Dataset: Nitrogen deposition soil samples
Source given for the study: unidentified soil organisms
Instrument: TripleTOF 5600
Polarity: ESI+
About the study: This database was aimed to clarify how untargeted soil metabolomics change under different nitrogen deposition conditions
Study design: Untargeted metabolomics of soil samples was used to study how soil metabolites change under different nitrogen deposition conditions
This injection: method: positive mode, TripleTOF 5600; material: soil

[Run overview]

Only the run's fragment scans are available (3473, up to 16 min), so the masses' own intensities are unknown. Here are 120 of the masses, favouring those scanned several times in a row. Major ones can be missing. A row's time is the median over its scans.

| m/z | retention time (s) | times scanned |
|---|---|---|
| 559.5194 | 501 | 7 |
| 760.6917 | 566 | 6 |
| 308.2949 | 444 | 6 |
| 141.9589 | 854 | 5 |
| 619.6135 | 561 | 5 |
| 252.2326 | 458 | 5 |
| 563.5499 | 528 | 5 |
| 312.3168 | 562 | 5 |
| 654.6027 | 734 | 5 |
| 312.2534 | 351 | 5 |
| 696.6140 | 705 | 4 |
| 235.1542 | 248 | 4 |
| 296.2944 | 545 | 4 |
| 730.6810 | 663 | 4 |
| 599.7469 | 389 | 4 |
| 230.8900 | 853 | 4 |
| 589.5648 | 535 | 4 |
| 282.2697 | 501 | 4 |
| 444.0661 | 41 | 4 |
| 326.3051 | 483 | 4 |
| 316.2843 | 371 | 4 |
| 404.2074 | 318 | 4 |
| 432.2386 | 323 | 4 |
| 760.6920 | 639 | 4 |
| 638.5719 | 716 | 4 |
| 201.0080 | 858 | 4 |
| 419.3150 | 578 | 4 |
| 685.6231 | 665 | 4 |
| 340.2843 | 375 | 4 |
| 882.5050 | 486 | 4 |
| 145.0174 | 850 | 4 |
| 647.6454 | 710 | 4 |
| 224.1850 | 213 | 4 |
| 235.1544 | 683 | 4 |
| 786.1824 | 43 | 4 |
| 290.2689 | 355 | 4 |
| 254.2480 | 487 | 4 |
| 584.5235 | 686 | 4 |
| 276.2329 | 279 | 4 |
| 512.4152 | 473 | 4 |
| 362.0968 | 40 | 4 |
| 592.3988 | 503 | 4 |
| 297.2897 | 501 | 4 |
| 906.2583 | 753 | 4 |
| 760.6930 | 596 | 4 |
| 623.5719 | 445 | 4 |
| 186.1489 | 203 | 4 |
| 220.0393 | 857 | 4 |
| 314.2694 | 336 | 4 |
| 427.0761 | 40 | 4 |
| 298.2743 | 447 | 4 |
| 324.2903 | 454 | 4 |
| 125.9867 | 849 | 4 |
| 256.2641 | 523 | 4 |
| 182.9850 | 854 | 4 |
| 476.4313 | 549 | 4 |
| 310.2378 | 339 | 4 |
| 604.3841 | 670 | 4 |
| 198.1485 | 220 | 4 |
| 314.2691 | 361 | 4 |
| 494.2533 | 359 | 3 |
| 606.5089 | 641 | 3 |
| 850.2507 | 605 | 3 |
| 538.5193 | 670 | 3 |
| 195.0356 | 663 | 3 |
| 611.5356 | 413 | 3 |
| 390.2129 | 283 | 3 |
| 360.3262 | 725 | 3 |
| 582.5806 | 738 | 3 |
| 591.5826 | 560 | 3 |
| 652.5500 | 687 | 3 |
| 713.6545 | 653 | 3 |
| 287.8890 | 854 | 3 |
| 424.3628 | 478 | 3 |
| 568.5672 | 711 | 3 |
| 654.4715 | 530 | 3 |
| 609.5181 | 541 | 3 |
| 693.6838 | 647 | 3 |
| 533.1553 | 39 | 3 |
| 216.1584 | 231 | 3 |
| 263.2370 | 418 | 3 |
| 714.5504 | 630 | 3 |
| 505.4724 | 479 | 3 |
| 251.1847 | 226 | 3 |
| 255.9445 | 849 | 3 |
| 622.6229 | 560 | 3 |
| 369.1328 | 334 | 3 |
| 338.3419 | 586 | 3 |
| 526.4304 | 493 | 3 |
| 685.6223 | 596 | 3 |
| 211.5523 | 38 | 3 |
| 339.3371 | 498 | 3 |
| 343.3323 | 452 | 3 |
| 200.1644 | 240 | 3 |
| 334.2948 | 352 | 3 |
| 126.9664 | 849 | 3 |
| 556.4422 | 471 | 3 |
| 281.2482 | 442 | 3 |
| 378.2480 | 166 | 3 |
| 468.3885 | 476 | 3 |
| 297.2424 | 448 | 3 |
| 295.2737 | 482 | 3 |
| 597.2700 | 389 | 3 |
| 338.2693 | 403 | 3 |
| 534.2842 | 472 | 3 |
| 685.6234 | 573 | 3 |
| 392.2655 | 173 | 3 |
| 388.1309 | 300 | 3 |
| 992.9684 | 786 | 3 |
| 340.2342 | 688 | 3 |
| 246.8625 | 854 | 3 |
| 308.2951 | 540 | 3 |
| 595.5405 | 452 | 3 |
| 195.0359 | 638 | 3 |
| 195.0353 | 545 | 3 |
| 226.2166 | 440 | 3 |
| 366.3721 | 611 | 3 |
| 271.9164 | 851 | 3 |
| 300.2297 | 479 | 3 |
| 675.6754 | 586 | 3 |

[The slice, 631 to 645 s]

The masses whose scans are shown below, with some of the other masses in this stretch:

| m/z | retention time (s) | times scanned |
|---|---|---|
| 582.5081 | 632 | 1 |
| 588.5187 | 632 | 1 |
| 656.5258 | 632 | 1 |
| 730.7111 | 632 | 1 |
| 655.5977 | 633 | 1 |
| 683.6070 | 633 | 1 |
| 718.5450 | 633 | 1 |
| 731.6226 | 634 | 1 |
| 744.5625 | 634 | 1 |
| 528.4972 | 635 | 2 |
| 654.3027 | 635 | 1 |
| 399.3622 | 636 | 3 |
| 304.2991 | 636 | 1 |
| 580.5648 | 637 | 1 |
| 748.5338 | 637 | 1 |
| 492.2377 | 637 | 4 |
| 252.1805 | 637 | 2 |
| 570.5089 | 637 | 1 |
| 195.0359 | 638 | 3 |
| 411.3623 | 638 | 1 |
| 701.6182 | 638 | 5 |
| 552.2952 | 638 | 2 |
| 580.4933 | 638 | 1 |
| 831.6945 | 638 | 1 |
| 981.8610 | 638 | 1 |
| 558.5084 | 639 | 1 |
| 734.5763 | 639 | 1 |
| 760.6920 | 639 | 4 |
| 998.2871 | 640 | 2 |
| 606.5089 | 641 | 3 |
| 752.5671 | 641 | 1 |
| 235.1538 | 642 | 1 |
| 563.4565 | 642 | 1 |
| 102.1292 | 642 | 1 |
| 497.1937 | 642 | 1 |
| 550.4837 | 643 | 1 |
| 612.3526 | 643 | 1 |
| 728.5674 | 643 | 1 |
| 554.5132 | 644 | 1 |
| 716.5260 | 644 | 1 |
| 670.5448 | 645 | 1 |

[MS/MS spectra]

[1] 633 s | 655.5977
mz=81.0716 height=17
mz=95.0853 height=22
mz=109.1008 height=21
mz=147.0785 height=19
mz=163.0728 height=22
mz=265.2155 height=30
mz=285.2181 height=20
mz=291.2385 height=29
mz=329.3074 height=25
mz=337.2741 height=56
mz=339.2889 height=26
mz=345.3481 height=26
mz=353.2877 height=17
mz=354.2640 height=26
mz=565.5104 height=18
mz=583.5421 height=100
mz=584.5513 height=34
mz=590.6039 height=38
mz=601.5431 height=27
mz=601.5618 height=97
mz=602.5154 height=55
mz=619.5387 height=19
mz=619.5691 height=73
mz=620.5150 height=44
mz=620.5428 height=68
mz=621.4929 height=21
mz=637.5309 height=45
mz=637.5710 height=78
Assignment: By mass alone: 109.1008 C8H13+, 95.0853 C7H11+. No formula scored well. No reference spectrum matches.

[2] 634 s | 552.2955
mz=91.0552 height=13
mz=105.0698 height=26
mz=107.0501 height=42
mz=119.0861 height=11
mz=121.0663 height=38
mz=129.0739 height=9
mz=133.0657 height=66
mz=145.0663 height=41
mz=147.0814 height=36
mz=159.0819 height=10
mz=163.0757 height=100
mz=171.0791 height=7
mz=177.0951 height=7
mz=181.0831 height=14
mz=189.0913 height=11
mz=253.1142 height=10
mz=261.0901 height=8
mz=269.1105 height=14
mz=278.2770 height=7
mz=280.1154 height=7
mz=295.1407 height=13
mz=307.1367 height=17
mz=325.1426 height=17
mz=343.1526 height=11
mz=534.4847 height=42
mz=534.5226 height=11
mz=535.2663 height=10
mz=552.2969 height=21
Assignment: Ion formula probably C32H42NO7+. Estimated probability 0.80.
Peak assignments: 552.2969: C32H42NO7+ precursor | 535.2663: C32H39O7+ (loss of NH3) | 343.1526: C20H23O5+ | 325.1426: C20H21O4+ | 295.1407: C15H21NO5+• | 261.0901: C18H13O2+ | 189.0913: C12H13O2+ | 163.0757: C10H11O2+ | 147.0814: C10H11O+ | 133.0657: C9H9O+ | 119.0861: C9H11+ | 107.0501: C7H7O+ | 105.0698: C8H9+ | 91.0552: C7H7+

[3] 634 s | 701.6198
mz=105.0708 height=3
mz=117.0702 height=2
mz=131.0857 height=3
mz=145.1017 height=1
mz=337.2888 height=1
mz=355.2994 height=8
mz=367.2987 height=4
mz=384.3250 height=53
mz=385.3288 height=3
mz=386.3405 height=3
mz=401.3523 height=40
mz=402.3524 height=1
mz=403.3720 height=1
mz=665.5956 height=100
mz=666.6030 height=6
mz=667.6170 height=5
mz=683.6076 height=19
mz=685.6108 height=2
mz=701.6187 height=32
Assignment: [M+H]+ of C44H80N2O4; a weak lead is CCCCCCC(O)CCCCCCCCCCC(=O)NCc1cccc(CNC(=O)CCCCCCCCCCC(O)CCCCCC)c1 or something close to it. Estimated probability 0.55. Likely class: Fatty Acyls.
Peak assignments: 701.6187: C44H81N2O4+ precursor | 683.6076: C44H79N2O3+ (loss of H2O) | 665.5956: C44H77N2O2+ (loss of 2 H2O) | 401.3523: C26H45N2O+ | 384.3250: C26H42NO+ | 367.2987: C26H39O+ | 355.2994: C25H39O+

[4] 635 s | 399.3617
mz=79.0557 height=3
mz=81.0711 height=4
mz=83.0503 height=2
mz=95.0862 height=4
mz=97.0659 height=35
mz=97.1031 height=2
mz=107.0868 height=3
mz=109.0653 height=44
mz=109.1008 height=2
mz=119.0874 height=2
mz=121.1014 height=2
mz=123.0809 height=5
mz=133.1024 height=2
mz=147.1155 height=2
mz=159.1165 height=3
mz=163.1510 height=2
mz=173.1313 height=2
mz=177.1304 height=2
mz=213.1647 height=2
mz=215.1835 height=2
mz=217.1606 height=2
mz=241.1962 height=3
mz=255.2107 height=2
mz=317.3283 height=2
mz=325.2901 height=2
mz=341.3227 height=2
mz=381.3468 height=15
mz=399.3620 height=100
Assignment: Tentatively campest-4-en-3-one, CC(C)C(C)CCC(C)C1CCC2C3CCC4=CC(=O)CCC4(C)C3CCC12C (C28H46O, [M+H]+). Estimated probability 0.69. Likely class: Steroids and steroid derivatives.
Ranked candidates for C28H46O [M+H]+: campest-4-en-3-one, CC(C)C(C)CCC(C)C1CCC2C3CCC4=CC(=O)CCC4(C)C3CCC12C: 0.69 | CCC(C)CCCC(C)C1CCC2C3CCC4=CC(=O)CCC4(C)C3CCC12C: 0.03 | other: 0.28
Peak assignments: 399.3620: C28H47O+ precursor | 325.2901: C24H37+ (loss of C4H10O) | 255.2107: C19H27+ | 241.1962: C18H25+ | 213.1647: C16H21+ | 159.1165: C12H15+ | 123.0809: C8H11O+ | 121.1014: C9H13+ | 109.1008: C8H13+ | 109.0653: C7H9O+ | 97.0659: C6H9O+ | 95.0862: C7H11+ | 83.0503: C5H7O+

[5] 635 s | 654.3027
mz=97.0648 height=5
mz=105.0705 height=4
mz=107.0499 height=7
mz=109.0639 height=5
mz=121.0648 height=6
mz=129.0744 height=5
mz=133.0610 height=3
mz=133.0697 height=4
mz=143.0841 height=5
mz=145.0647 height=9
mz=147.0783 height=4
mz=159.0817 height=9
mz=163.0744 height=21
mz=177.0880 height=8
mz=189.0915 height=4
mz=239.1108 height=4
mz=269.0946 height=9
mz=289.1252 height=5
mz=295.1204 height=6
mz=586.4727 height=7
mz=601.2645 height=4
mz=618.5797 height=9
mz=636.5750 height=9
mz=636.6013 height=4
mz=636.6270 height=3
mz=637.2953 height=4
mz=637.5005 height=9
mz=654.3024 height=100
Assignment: By mass alone: 107.0499 C7H7O+, 105.0705 C8H9+. No formula scored well. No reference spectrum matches.

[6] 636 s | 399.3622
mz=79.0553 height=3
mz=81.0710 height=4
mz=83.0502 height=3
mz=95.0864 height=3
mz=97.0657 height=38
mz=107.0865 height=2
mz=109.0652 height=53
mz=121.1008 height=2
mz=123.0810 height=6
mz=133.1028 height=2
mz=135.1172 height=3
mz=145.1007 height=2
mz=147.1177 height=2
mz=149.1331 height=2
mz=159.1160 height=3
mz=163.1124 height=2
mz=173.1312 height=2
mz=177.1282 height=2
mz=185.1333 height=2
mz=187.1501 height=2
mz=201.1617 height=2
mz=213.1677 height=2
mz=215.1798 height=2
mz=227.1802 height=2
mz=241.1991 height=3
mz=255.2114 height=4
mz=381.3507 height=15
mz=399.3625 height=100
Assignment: Tentatively campest-4-en-3-one, CC(C)C(C)CCC(C)C1CCC2C3CCC4=CC(=O)CCC4(C)C3CCC12C (C28H46O, [M+H]+). Estimated probability 0.70. Likely class: Steroids and steroid derivatives.
Ranked candidates for C28H46O [M+H]+: campest-4-en-3-one, CC(C)C(C)CCC(C)C1CCC2C3CCC4=CC(=O)CCC4(C)C3CCC12C: 0.70 | CCC(C)CCCC(C)C1CCC2C3CCC4=CC(=O)CCC4(C)C3CCC12C: 0.03 | other: 0.27
Peak assignments: 399.3625: C28H47O+ precursor | 381.3507: C28H45+ (loss of H2O) | 255.2114: C19H27+ | 163.1124: C11H15O+ | 159.1160: C12H15+ | 135.1172: C10H15+ | 123.0810: C8H11O+ | 109.0652: C7H9O+ | 107.0865: C8H11+ | 97.0657: C6H9O+ | 95.0864: C7H11+ | 83.0502: C5H7O+ | 81.0710: C6H9+ | 79.0553: C6H7+

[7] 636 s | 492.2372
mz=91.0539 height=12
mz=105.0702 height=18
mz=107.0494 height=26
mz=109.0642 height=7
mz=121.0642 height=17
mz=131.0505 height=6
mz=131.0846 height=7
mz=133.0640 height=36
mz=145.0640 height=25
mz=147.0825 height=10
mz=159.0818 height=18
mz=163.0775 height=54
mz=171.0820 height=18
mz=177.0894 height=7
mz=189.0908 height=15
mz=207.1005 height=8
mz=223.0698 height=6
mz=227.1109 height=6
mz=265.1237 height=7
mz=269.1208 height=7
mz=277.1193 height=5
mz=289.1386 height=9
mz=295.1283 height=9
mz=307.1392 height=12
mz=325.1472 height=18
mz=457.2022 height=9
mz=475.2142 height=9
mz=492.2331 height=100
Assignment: Losses from the precursor: H2O + NH3 to 457.2022. By mass alone: 105.0702 C8H9+, 91.0539 C7H7+. Candidate ion formulas, none certain: C21H38N3O8S+, score 0.32. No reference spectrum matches.

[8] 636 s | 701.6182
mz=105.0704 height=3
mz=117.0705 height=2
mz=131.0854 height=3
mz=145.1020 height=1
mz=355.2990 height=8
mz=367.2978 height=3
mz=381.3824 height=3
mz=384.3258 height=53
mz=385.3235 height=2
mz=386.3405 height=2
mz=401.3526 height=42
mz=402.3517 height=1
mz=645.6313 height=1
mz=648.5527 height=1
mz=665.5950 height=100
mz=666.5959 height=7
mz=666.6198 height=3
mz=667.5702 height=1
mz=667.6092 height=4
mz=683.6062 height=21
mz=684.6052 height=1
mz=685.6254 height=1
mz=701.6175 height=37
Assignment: [M+H]+ of C44H80N2O4; a weak lead is CCCCCCC(O)CCCCCCCCCCC(=O)NCc1cccc(CNC(=O)CCCCCCCCCCC(O)CCCCCC)c1 or something close to it. Estimated probability 0.55. Likely class: Fatty Acyls.
Peak assignments: 701.6175: C44H81N2O4+ precursor | 683.6062: C44H79N2O3+ (loss of H2O) | 665.5950: C44H77N2O2+ (loss of 2 H2O) | 401.3526: C26H45N2O+ | 384.3258: C26H42NO+ | 355.2990: C25H39O+

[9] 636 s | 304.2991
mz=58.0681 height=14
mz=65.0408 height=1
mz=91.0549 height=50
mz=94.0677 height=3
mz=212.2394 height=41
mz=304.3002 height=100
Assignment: Composition C21H38N+; not identified further. A better scan would help confirm this.

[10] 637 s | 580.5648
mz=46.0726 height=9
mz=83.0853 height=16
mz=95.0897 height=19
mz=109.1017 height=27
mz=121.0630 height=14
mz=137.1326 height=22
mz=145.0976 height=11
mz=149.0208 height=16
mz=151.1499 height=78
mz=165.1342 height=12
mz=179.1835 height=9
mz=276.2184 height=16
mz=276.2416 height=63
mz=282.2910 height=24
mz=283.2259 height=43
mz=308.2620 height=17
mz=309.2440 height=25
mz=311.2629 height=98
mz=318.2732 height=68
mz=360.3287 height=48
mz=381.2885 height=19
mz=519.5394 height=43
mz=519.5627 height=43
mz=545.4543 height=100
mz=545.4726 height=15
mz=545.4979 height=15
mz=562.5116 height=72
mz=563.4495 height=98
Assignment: By mass alone: 137.1326 C10H17+, 109.1017 C8H13+, 83.0853 C6H11+. No formula scored well. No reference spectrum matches.

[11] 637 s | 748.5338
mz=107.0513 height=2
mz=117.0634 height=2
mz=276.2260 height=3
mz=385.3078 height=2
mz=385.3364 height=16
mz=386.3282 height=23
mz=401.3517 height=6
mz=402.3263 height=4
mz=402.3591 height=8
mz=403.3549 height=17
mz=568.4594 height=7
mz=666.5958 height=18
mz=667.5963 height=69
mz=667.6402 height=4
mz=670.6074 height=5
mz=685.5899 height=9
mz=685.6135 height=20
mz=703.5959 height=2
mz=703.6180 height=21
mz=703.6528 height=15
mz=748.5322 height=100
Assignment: Composition C41H75NNaO9+; not identified further. Another ion of the same compound would help confirm this.

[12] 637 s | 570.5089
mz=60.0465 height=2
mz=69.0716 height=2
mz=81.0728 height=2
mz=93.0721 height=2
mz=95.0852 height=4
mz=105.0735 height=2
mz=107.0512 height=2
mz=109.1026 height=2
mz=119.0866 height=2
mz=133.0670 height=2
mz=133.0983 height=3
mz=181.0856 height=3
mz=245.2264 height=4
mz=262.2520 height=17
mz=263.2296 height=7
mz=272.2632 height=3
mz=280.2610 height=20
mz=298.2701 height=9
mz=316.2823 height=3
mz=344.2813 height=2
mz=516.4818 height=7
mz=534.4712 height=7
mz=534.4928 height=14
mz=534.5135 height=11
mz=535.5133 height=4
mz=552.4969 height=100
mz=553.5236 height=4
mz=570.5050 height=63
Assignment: Losses from the precursor: H2O to 552.4969. Candidate ion formulas, none certain: C34H68NO5+, score 0.92. The first would be C34H67NO5 as [M+H]+. Under C34H68NO5+: peaks explained: 552.4969 C34H66NO4+, 262.2520 C18H32N+, 245.2264 C18H29+. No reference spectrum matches.

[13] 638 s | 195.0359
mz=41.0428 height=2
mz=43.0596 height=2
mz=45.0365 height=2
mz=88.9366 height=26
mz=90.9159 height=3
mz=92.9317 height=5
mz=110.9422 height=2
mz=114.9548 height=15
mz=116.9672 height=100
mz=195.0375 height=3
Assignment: Likely inorganic or metal-containing ion. Estimated probability 0.80.

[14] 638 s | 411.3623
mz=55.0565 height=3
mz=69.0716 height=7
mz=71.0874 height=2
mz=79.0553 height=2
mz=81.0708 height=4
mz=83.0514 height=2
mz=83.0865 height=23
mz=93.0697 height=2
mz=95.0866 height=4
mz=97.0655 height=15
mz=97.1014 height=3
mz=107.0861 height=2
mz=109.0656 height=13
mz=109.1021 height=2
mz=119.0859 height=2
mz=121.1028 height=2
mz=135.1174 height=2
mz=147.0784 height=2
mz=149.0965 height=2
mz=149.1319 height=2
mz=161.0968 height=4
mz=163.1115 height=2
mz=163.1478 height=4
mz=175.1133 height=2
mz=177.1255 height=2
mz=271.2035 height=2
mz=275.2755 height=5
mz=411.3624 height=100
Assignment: Tentatively Stigmasta-4,22-dien-3-one, CCC(C=CC(C)C1CCC2C3CCC4=CC(=O)CCC4(C)C3CCC12C)C(C)C (C29H46O, [M+H]+). Estimated probability 0.54. Likely class: Steroids and steroid derivatives.
Ranked candidates for C29H46O [M+H]+: Stigmasta-4,22-dien-3-one, CCC(C=CC(C)C1CCC2C3CCC4=CC(=O)CCC4(C)C3CCC12C)C(C)C: 0.54 | other: 0.46
Peak assignments: 411.3624: C29H47O+ precursor | 163.1478: C12H19+ | 163.1115: C11H15O+ | 161.0968: C11H13O+ | 149.1319: C11H17+ | 149.0965: C10H13O+ | 135.1174: C10H15+ | 119.0859: C9H11+ | 109.1021: C8H13+ | 109.0656: C7H9O+ | 107.0861: C8H11+ | 97.1014: C7H13+ | 97.0655: C6H9O+ | 95.0866: C7H11+ | 93.0697: C7H9+ | 83.0865: C6H11+ | 81.0708: C6H9+ | 79.0553: C6H7+

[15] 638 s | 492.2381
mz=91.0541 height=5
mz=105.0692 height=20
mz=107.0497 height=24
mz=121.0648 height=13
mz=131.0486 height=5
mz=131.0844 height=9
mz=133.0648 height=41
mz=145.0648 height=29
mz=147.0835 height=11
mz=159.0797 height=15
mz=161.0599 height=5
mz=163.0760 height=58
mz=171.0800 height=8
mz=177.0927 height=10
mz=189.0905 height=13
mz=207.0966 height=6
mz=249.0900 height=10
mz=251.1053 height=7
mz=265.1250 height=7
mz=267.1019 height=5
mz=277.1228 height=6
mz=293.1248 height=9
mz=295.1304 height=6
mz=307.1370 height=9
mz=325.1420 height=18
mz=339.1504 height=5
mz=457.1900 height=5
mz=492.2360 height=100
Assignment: Likely formula C29H30O6 ([M+NH4]+, ion C29H34NO6+). Estimated probability 0.95.
Ranked candidates for C29H30O6 [M+NH4]+: c1ccc(OCC2CO2)c(Cc2cccc(Cc3ccccc3OCC3CO3)c2OCC2CO2)c1: 0.09 | CC(c1ccc(OCC2CO2)cc1)(c1ccc(OCC2CO2)cc1)c1ccc(OCC2CO2)cc1: 0.06 | c1cc(OCC2CO2)ccc1Cc1ccc(Cc2ccc(OCC3CO3)cc2)c(OCC2CO2)c1: 0.04 | other: 0.81
Peak assignments: 492.2360: C29H34NO6+ precursor | 325.1420: C20H21O4+ | 293.1248: C15H19NO5+• | 277.1228: C19H17O2+ | 267.1019: C17H15O3+ | 251.1053: C17H15O2+ | 249.0900: C17H13O2+ | 189.0905: C12H13O2+ | 171.0800: C12H11O+ | 163.0760: C10H11O2+ | 161.0599: C10H9O2+ | 159.0797: C11H11O+ | 145.0648: C10H9O+ | 133.0648: C9H9O+ | 131.0486: C9H7O+ | 121.0648: C8H9O+ | 107.0497: C7H7O+ | 105.0692: C8H9+ | 91.0541: C7H7+

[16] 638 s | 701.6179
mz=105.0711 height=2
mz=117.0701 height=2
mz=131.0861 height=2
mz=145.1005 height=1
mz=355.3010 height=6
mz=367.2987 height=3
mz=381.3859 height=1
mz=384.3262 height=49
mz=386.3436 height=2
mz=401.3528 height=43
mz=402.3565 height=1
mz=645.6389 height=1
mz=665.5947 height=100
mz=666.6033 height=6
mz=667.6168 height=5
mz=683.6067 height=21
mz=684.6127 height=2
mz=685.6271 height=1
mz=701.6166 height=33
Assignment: [M+H]+ of C44H80N2O4; a weak lead is CCCCCCC(O)CCCCCCCCCCC(=O)NCc1cccc(CNC(=O)CCCCCCCCCCC(O)CCCCCC)c1 or something close to it. Estimated probability 0.55. Likely class: Fatty Acyls.
Peak assignments: 701.6166: C44H81N2O4+ precursor | 683.6067: C44H79N2O3+ (loss of H2O) | 665.5947: C44H77N2O2+ (loss of 2 H2O) | 401.3528: C26H45N2O+ | 384.3262: C26H42NO+ | 355.3010: C25H39O+

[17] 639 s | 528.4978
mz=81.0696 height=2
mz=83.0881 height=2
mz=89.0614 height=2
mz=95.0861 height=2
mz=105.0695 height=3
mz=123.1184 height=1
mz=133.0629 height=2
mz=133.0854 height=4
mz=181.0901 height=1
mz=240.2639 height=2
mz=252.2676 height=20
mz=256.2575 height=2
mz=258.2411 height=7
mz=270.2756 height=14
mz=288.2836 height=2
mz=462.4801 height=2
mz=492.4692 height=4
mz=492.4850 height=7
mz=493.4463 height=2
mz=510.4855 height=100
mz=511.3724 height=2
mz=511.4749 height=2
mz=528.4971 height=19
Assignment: Tentatively the lipid Cer 32:0;O3 (C32H65NO4, [M+H]+). Estimated probability 0.59.
Peak assignments: 528.4971: C32H66NO4+ precursor | 510.4855: C32H64NO3+ (loss of H2O) | 258.2411: C15H32NO2+ | 252.2676: C17H34N+

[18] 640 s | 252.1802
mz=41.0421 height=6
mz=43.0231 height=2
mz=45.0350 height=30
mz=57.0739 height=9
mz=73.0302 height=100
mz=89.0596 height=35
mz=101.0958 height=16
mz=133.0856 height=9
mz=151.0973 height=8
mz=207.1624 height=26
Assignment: Composition C11H26NO5+; not identified further. Another ion of the same compound would help confirm this. Much of the strong signal is not assigned to this ion.

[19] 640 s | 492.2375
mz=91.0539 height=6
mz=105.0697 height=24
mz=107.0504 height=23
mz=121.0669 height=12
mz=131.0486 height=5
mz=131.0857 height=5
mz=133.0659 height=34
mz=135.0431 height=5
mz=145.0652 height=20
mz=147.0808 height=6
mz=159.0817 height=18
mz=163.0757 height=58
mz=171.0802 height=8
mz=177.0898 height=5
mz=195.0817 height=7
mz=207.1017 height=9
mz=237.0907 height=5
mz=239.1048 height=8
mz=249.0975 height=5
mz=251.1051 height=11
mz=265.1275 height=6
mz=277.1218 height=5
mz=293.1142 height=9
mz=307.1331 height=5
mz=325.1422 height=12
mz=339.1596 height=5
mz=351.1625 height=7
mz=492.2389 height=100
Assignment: Likely formula C29H30O6 ([M+NH4]+, ion C29H34NO6+). Estimated probability 0.94.
Ranked candidates for C29H30O6 [M+NH4]+: c1ccc(OCC2CO2)c(Cc2cccc(Cc3ccccc3OCC3CO3)c2OCC2CO2)c1: 0.09 | CC(c1ccc(OCC2CO2)cc1)(c1ccc(OCC2CO2)cc1)c1ccc(OCC2CO2)cc1: 0.06 | c1cc(OCC2CO2)ccc1Cc1ccc(Cc2ccc(OCC3CO3)cc2)c(OCC2CO2)c1: 0.04 | other: 0.81
Peak assignments: 492.2389: C29H34NO6+ precursor | 339.1596: C21H23O4+ | 325.1422: C20H21O4+ | 307.1331: C20H19O3+ | 277.1218: C19H17O2+ | 251.1051: C17H15O2+ | 237.0907: C16H13O2+ | 207.1017: C12H15O3+ | 195.0817: C14H11O+ | 171.0802: C12H11O+ | 163.0757: C10H11O2+ | 147.0808: C10H11O+ | 145.0652: C10H9O+ | 135.0431: C8H7O2+ | 133.0659: C9H9O+ | 131.0857: C10H11+ | 131.0486: C9H7O+ | 105.0697: C8H9+ | 91.0539: C7H7+

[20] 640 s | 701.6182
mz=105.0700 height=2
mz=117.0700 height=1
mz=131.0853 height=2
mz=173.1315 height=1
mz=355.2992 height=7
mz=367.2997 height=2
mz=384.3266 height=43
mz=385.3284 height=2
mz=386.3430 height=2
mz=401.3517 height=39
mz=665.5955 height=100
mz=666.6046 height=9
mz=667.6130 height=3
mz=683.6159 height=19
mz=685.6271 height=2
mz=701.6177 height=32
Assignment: [M+H]+ of C44H80N2O4; a weak lead is CCCCCCC(O)CCCCCCCCCCC(=O)NCc1cccc(CNC(=O)CCCCCCCCCCC(O)CCCCCC)c1 or something close to it. Estimated probability 0.55. Likely class: Fatty Acyls.
Peak assignments: 701.6177: C44H81N2O4+ precursor | 665.5955: C44H77N2O2+ (loss of 2 H2O) | 401.3517: C26H45N2O+ | 384.3266: C26H42NO+ | 355.2992: C25H39O+

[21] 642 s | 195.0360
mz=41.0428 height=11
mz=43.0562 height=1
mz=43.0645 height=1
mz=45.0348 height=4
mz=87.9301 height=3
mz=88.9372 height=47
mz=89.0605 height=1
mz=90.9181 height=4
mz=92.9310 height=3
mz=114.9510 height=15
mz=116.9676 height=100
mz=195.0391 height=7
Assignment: Likely inorganic or metal-containing ion. Estimated probability 0.80.

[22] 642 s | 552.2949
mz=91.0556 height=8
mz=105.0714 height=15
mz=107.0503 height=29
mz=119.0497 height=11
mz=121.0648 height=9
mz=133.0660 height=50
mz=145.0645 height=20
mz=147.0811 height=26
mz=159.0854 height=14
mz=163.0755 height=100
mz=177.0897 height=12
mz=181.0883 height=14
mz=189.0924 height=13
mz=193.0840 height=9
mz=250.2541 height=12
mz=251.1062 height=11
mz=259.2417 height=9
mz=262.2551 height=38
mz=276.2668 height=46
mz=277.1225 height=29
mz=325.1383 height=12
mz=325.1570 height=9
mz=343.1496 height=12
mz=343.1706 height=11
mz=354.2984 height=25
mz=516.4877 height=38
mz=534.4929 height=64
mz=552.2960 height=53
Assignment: Ion formula probably C32H42NO7+. A better scan would help confirm this. Estimated probability 0.78.
Peak assignments: 552.2960: C32H42NO7+ precursor | 343.1706: C24H23O2+ | 277.1225: C19H17O2+ | 276.2668: C19H34N+ | 259.2417: C19H31+ | 251.1062: C17H15O2+ | 250.2541: C17H32N+ | 189.0924: C12H13O2+ | 181.0883: C13H11N+• | 163.0755: C10H11O2+ | 147.0811: C10H11O+ | 145.0645: C10H9O+ | 133.0660: C9H9O+ | 121.0648: C8H9O+ | 119.0497: C8H7O+ | 107.0503: C7H7O+

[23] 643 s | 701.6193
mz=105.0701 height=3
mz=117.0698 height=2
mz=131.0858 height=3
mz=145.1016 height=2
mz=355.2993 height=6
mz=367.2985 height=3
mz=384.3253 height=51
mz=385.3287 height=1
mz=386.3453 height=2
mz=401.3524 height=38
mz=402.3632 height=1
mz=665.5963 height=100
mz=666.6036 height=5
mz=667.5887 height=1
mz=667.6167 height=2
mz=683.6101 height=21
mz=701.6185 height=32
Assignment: [M+H]+ of C44H80N2O4; a weak lead is CCCCCCC(O)CCCCCCCCCCC(=O)NCc1cccc(CNC(=O)CCCCCCCCCCC(O)CCCCCC)c1 or something close to it. Estimated probability 0.55.
Peak assignments: 701.6185: C44H81N2O4+ precursor | 683.6101: C44H79N2O3+ (loss of H2O) | 665.5963: C44H77N2O2+ (loss of 2 H2O) | 401.3524: C26H45N2O+ | 384.3253: C26H42NO+ | 355.2993: C25H39O+

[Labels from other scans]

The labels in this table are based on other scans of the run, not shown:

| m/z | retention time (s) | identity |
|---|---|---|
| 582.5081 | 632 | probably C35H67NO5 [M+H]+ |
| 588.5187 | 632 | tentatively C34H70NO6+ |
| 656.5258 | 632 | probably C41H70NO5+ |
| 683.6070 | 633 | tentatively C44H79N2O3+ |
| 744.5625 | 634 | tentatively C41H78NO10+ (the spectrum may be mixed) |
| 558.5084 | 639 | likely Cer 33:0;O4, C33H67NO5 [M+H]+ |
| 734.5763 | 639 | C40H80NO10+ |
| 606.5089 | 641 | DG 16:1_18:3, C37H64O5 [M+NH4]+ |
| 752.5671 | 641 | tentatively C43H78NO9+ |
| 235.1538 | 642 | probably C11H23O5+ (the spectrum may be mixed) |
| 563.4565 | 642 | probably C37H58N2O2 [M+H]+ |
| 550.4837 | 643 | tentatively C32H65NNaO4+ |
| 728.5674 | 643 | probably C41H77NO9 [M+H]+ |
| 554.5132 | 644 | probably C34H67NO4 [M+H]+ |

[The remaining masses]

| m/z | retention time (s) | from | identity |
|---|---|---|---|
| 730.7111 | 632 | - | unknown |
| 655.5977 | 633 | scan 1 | unknown |
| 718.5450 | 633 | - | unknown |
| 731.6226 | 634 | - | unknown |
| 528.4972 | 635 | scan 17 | tentatively Cer 32:0;O3, C32H65NO4 [M+H]+ |
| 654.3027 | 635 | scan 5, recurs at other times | unknown (perhaps background, or a peak's tail) |
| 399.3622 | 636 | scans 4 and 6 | tentatively campest-4-en-3-one, C28H46O [M+H]+ |
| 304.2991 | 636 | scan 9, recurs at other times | probably C21H38N+ (perhaps background, or a peak's tail) |
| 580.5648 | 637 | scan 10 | unknown |
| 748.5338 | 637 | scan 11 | probably C41H75NNaO9+ |
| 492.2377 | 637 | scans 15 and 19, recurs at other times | probably C29H30O6 [M+NH4]+ (perhaps background, or a peak's tail) |
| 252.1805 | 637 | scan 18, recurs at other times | probably C11H26NO5+ (the spectrum may be mixed) (perhaps background, or a peak's tail) |
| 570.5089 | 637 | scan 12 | unknown |
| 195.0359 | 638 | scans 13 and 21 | probably an inorganic or metal-containing ion |
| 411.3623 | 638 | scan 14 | tentatively Stigmasta-4,22-dien-3-one, C29H46O [M+H]+ |
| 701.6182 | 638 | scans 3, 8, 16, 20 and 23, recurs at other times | tentatively CCCCCCC(O)CCCCCCCCCCC(=O)NCc1cccc(CNC(=O)CCCCCCCCCCC(O)CCCCCC)c1 or an isomer, C44H80N2O4 [M+H]+, usually a lab contaminant (perhaps background, or a peak's tail) |
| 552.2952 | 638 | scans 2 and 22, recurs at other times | tentatively C32H42NO7+ (perhaps background, or a peak's tail) |
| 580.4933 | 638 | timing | probably [M+Na]+ of the molecule that gives 558.5084 (likely Cer 33:0;O4) |
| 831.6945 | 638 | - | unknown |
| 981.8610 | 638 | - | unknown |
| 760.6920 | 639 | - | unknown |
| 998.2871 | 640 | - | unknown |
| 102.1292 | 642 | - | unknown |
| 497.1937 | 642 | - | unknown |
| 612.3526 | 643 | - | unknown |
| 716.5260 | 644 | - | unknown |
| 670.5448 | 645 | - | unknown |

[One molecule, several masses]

- At 639 s, 2 masses probably come from one molecule, likely Cer 33:0;O4 (C33H67NO5): 558.5084 [M+H]+ and 580.4933 [M+Na]+.